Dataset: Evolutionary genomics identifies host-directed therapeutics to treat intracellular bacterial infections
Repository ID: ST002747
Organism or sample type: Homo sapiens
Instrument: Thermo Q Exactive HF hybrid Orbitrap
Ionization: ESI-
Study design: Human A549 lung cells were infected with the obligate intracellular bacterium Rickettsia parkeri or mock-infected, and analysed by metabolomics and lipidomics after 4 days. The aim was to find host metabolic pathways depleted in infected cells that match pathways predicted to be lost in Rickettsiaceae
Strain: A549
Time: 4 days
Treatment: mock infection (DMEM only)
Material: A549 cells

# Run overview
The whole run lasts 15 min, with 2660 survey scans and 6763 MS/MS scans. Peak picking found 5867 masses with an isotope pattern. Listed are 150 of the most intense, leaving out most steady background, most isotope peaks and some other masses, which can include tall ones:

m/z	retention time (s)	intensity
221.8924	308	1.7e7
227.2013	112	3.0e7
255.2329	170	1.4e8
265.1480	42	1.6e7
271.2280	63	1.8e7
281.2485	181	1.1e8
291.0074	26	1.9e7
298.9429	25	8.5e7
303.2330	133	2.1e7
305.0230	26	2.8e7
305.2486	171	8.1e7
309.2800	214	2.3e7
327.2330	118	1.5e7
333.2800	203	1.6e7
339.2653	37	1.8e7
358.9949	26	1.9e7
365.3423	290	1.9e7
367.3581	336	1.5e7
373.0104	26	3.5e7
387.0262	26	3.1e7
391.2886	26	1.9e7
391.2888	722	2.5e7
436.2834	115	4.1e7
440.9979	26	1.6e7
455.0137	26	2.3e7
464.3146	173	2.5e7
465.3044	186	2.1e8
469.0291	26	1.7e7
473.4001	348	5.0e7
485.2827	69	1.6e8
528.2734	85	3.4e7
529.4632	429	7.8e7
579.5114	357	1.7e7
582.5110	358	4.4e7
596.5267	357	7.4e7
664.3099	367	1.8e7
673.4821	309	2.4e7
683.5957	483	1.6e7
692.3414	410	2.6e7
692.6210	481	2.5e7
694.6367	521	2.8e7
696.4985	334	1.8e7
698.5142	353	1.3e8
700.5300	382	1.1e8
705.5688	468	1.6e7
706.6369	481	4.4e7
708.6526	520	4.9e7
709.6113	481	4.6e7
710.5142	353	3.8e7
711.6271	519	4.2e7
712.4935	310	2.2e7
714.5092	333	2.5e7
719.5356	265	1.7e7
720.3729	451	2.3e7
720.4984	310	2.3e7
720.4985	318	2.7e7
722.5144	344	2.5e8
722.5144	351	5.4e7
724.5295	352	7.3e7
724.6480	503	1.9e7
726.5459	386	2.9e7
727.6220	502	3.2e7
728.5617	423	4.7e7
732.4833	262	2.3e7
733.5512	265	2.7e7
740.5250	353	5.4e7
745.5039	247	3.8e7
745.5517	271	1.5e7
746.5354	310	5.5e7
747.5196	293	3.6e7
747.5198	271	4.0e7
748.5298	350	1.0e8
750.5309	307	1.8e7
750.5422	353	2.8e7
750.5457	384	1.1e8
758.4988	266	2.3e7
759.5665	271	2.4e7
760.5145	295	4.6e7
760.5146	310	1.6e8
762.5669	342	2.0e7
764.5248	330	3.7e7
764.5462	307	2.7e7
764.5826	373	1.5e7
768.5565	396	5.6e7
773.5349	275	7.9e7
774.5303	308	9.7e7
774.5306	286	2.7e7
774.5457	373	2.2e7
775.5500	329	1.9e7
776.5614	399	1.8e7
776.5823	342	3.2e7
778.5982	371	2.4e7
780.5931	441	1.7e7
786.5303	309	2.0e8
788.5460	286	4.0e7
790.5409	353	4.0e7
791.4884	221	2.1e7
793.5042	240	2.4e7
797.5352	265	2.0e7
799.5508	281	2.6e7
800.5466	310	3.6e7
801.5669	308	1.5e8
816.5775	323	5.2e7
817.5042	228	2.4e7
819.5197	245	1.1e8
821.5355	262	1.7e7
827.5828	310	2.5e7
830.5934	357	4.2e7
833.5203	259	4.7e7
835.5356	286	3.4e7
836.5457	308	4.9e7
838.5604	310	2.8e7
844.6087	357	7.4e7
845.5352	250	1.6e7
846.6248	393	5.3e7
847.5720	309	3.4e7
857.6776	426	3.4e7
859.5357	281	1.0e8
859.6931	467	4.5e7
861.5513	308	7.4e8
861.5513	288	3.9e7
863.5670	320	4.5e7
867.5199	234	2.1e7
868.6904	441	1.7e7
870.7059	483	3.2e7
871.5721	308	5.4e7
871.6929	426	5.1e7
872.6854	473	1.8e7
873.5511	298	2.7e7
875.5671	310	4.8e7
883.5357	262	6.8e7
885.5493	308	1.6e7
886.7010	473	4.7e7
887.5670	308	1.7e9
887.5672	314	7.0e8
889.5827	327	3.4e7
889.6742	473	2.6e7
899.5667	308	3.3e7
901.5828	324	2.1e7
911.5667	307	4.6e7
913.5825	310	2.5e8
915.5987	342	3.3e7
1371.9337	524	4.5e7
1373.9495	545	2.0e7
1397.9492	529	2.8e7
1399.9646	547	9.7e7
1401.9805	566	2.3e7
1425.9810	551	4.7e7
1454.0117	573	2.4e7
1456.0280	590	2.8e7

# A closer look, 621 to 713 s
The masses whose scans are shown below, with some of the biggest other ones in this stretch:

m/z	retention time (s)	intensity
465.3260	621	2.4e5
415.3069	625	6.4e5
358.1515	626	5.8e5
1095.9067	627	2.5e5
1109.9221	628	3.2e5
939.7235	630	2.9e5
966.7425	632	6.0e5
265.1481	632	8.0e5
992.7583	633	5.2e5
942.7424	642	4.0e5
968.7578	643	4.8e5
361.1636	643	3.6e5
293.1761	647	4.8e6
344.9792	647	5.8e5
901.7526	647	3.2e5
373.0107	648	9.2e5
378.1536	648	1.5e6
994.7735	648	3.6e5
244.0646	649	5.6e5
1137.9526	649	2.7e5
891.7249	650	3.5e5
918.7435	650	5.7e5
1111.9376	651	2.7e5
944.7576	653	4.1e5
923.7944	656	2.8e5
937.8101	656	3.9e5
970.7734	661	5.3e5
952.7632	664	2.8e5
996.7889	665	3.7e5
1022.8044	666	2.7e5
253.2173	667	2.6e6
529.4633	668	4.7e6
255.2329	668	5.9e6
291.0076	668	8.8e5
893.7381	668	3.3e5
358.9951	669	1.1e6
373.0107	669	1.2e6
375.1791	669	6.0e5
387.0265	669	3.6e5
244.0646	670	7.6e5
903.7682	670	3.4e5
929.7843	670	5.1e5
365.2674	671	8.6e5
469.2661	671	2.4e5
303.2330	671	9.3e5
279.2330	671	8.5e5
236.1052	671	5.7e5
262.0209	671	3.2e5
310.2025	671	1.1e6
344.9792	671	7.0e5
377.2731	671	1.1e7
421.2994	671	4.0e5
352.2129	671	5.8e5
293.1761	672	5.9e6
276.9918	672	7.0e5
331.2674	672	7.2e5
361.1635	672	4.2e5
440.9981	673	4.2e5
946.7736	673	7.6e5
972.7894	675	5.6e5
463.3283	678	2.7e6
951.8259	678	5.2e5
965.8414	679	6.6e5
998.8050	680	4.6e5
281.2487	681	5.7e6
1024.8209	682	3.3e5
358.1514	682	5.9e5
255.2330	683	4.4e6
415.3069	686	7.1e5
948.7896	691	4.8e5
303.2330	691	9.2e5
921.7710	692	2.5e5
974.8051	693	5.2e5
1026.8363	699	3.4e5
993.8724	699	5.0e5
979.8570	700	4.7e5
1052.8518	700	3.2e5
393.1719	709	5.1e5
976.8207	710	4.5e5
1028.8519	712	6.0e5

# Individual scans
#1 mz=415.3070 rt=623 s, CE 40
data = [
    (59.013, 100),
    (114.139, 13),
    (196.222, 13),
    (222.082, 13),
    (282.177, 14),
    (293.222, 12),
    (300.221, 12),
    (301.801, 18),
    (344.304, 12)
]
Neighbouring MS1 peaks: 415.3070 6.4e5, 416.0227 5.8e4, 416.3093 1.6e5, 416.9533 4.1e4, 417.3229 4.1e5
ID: Ion formula probably C23H43O6-. Some main peaks are unassigned, so the spectrum may be mixed.

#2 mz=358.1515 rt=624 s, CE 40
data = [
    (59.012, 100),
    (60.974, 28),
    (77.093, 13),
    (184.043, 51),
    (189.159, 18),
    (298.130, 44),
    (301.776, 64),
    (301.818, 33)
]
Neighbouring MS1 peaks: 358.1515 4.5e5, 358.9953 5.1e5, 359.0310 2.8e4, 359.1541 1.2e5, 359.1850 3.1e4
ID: Ion formula probably C16H24NO8-. Some main peaks are unassigned, so the spectrum may be mixed.

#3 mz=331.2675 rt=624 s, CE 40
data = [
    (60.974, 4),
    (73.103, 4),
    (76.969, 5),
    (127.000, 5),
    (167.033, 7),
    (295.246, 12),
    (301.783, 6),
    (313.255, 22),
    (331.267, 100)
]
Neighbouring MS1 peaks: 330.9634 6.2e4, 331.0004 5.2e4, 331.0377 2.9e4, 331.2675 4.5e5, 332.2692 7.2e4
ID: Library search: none. Formula: undetermined. Neutral losses: H2O to 313.255, 2 H2O to 295.246.

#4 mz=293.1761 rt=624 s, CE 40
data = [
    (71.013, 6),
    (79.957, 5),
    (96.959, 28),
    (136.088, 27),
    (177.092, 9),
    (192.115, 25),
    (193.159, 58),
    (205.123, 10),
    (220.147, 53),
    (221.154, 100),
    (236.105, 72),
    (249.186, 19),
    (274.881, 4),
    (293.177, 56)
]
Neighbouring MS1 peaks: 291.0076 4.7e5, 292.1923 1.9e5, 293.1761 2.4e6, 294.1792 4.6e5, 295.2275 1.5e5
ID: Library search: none. Formula: undetermined. Neutral losses: CO2 to 249.186.

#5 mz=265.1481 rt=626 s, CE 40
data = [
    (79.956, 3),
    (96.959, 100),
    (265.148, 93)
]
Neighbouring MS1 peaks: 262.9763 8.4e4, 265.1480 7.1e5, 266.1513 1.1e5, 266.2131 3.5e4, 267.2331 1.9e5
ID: Ion formula probably C12H25O4S-. A better scan would help confirm this.

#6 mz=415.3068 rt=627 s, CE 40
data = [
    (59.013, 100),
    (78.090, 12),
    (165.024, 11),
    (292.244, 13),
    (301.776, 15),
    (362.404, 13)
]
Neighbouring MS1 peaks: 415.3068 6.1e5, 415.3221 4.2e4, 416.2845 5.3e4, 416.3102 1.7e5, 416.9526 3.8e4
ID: Ion formula probably C23H43O6-. A better scan would help confirm this.

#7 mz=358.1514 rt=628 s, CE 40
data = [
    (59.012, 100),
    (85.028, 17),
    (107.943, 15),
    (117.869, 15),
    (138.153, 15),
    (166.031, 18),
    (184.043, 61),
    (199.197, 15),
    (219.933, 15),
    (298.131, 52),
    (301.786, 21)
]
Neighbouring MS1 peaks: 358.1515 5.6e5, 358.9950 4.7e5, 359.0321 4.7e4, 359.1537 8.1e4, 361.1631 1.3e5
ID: Ion formula probably C16H24NO8-. Some main peaks are unassigned, so the spectrum may be mixed.

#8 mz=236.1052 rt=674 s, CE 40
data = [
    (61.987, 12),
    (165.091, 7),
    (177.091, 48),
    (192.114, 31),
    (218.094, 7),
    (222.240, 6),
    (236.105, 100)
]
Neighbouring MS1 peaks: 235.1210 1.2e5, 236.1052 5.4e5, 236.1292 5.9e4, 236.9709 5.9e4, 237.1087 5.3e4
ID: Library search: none. Candidate ion formulas, none certain: C11H14N3O3- 0.59. If C11H14N3O3-: peaks explained: 218.094 C11H12N3O2-, 192.114 C10H14N3O-. Neutral losses: H2O to 218.094, CO2 to 192.114.

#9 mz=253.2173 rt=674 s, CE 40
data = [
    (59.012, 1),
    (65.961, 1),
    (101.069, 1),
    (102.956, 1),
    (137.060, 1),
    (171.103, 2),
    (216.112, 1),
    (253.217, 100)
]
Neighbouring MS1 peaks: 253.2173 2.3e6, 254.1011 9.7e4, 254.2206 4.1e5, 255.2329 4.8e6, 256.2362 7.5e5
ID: Ion formula probably C16H29O2-. A better scan would help confirm this.

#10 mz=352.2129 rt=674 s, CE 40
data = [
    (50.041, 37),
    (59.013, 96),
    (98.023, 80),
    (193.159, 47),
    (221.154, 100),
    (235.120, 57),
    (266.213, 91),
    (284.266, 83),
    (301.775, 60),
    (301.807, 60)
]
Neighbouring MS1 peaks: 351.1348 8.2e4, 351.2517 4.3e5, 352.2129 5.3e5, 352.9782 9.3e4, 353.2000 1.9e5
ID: Ion formula probably C19H30NO5-. A better scan would help confirm this.

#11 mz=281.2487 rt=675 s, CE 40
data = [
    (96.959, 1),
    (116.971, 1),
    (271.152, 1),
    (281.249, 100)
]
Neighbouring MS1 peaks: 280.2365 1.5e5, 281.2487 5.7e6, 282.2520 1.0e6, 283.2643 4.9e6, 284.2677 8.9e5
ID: Ion formula probably C18H33O2-.

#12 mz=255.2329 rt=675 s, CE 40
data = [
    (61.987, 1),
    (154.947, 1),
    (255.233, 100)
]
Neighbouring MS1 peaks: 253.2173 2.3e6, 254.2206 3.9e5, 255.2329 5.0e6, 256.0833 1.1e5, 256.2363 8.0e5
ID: Ion formula probably C16H31O2-. A better scan would help confirm this.

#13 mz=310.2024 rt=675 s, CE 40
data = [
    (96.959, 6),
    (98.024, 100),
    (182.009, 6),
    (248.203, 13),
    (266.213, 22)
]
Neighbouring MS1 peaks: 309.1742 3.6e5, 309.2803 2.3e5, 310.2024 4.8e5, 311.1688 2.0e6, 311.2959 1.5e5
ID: Ion formula probably C17H28NO4-. A better scan would help confirm this.

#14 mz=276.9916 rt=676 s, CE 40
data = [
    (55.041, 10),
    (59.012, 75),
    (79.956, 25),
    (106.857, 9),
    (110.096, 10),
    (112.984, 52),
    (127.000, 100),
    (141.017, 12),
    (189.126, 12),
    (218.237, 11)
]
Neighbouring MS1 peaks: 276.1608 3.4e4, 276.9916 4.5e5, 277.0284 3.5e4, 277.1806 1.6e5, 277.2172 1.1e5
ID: Probably not a sample metabolite as such: magnesium adduct ion, MgC15H6O2Cl-. Estimated probability 0.59.

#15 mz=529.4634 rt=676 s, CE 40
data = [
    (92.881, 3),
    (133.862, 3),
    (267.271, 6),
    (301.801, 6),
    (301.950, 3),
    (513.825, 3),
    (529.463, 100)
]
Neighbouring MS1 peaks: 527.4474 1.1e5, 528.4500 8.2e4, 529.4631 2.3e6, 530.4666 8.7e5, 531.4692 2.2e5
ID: Ion formula probably C35H61O3-.

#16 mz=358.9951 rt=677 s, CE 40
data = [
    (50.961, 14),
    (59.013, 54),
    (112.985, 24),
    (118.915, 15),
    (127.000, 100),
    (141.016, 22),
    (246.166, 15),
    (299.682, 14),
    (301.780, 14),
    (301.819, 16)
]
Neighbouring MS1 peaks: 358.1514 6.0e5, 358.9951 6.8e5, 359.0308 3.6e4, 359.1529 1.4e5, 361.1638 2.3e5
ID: Probably not a sample metabolite as such: salt cluster ion, C8H9O8F3Na3-. Estimated probability 0.96.

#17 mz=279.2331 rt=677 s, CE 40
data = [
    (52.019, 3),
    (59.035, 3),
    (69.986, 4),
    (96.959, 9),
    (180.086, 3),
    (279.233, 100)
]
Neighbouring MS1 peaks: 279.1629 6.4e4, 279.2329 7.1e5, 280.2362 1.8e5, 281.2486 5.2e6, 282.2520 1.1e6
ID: Ion formula C18H31O2-; adduct and structure open. A better scan would help confirm this.

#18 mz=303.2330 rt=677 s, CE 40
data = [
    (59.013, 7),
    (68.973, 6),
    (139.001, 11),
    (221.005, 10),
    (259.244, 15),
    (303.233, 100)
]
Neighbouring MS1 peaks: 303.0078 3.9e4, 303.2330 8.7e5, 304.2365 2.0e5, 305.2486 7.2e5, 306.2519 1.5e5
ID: Ion formula C20H31O2-; adduct and structure open. A better scan would help confirm this.

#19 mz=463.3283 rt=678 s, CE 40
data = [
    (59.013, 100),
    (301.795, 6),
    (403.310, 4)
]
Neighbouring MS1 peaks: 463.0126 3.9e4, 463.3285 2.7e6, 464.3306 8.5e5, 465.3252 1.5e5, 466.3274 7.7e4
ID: Ion formula probably C24H47O8-. A better scan would help confirm this.

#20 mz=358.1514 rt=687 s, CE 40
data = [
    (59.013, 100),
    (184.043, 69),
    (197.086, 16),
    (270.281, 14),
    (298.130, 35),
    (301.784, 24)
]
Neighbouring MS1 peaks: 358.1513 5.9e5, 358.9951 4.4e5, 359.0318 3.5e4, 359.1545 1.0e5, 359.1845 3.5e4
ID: Ion formula probably C16H24NO8-.

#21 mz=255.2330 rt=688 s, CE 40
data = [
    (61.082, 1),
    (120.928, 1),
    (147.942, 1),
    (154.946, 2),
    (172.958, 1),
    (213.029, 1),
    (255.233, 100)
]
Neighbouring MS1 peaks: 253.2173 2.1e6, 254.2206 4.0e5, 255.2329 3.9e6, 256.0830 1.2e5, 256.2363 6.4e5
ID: Ion formula probably C16H31O2-. A better scan would help confirm this.

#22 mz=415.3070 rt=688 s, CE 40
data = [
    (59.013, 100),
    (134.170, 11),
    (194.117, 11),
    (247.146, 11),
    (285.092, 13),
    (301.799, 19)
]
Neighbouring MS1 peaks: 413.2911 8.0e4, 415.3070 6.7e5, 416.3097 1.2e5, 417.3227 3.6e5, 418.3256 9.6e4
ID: Ion formula probably C23H43O6-.

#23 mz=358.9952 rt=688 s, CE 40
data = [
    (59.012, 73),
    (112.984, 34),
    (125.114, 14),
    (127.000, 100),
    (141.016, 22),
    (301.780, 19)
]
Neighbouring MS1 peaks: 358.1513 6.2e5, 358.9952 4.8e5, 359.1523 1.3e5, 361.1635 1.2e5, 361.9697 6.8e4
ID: Probably not a sample metabolite as such: salt cluster ion, C8H9O8F3Na3-. Estimated probability 0.96.

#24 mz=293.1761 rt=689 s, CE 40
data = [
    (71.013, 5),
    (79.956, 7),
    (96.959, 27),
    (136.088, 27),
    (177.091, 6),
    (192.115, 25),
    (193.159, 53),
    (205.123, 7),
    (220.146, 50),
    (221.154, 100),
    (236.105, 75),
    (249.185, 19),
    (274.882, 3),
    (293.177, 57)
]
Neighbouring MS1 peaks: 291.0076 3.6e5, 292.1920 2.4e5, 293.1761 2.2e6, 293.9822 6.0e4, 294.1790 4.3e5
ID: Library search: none. Formula: undetermined. Neutral losses: CO2 to 249.185.

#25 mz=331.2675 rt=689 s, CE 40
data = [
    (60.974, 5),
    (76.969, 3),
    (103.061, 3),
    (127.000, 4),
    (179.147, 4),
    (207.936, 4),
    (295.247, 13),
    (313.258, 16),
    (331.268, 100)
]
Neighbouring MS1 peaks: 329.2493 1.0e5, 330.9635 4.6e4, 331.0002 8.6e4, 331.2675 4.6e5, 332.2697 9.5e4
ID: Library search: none. Candidate ion formulas, none certain: C19H39O2S- 0.51. The first would be C19H40O2S as [M-H]-. If C19H39O2S-: fragment formulas: 313.258 C19H37OS-, 295.247 C19H35S-.

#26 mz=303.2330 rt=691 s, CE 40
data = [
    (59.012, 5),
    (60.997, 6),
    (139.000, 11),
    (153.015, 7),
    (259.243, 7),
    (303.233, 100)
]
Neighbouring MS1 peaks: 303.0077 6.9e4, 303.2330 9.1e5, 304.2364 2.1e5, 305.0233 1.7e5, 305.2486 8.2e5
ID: Ion formula probably C20H31O2-. A better scan would help confirm this.

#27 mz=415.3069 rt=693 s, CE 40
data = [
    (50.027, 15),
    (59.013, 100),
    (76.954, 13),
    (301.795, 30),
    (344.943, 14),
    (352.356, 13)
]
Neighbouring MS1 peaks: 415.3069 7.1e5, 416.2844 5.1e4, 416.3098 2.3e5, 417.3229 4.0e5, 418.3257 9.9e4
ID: Ion formula probably C23H43O6-. A better scan would help confirm this.

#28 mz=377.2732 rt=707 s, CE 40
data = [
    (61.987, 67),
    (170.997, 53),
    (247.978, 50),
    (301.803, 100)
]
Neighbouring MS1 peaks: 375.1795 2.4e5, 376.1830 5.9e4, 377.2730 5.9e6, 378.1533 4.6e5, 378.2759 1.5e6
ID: Ion formula probably C20H41O4S-. Another ion of the same compound would help confirm this. Some main peaks are unassigned, so the spectrum may be mixed.

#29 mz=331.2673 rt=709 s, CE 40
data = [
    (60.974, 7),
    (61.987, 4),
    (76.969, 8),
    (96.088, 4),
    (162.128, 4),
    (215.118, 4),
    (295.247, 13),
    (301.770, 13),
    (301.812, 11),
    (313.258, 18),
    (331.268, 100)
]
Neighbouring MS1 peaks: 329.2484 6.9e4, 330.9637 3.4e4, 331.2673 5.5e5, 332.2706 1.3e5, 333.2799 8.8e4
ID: Ion formula probably C19H39O2S-. A better scan would help confirm this.

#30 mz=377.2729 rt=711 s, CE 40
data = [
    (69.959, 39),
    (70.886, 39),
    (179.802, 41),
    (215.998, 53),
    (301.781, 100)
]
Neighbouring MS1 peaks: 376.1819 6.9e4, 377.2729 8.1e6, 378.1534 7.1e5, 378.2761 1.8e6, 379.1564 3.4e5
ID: Ion formula probably C20H41O4S-. Another ion of the same compound would help confirm this. Some main peaks are unassigned, so the spectrum may be mixed.

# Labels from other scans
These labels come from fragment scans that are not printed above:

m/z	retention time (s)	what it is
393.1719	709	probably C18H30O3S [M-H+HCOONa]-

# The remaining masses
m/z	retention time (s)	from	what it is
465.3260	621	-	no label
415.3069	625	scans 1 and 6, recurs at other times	tentatively C23H43O6- (the spectrum may be mixed) (perhaps background, or a peak's tail)
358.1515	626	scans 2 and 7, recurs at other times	tentatively C16H24NO8- (the spectrum may be mixed) (perhaps background, or a peak's tail)
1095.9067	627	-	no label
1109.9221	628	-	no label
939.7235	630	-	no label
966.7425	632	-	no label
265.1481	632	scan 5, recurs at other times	tentatively C12H25O4S- (perhaps background, or a peak's tail)
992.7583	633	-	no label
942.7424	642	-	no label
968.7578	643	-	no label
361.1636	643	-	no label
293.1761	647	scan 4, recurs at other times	no label (perhaps background, or a peak's tail)
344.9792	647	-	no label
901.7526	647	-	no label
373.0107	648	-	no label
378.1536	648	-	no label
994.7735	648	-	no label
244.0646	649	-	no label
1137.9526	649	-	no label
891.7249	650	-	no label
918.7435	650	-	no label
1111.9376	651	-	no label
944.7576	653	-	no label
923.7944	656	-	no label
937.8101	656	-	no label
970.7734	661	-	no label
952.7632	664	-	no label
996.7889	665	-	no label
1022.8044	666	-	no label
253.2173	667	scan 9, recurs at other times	tentatively C16H29O2- (perhaps background, or a peak's tail)
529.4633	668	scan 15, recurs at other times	tentatively C35H61O3- (perhaps background, or a peak's tail)
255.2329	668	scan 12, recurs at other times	tentatively C16H31O2- (perhaps background, or a peak's tail)
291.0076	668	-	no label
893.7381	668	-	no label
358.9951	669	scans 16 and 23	probably a salt cluster ion
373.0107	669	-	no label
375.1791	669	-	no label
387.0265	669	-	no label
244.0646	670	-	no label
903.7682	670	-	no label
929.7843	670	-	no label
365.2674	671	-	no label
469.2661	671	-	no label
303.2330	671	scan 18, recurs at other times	probably C20H31O2- (perhaps background, or a peak's tail)
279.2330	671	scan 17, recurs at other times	probably C18H31O2- (perhaps background, or a peak's tail)
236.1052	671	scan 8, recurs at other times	no label (perhaps background, or a peak's tail)
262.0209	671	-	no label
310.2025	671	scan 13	tentatively C17H28NO4-
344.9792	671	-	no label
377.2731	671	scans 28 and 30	tentatively C20H41O4S- (the spectrum may be mixed)
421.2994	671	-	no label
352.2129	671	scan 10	tentatively C19H30NO5-
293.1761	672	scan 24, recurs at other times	no label (perhaps background, or a peak's tail)
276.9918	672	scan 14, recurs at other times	probably a magnesium adduct ion (perhaps background, or a peak's tail)
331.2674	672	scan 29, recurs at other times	tentatively C19H39O2S- (perhaps background, or a peak's tail)
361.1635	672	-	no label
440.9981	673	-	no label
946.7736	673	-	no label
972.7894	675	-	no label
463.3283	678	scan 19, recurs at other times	tentatively C24H47O8- (perhaps background, or a peak's tail)
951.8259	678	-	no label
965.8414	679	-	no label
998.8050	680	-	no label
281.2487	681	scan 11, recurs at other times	tentatively C18H33O2- (perhaps background, or a peak's tail)
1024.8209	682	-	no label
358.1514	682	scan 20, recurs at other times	tentatively C16H24NO8- (perhaps background, or a peak's tail)
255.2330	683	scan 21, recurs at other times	tentatively C16H31O2- (perhaps background, or a peak's tail)
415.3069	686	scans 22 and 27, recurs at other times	tentatively C23H43O6- (perhaps background, or a peak's tail)
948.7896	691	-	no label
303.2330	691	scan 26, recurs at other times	tentatively C20H31O2- (perhaps background, or a peak's tail)
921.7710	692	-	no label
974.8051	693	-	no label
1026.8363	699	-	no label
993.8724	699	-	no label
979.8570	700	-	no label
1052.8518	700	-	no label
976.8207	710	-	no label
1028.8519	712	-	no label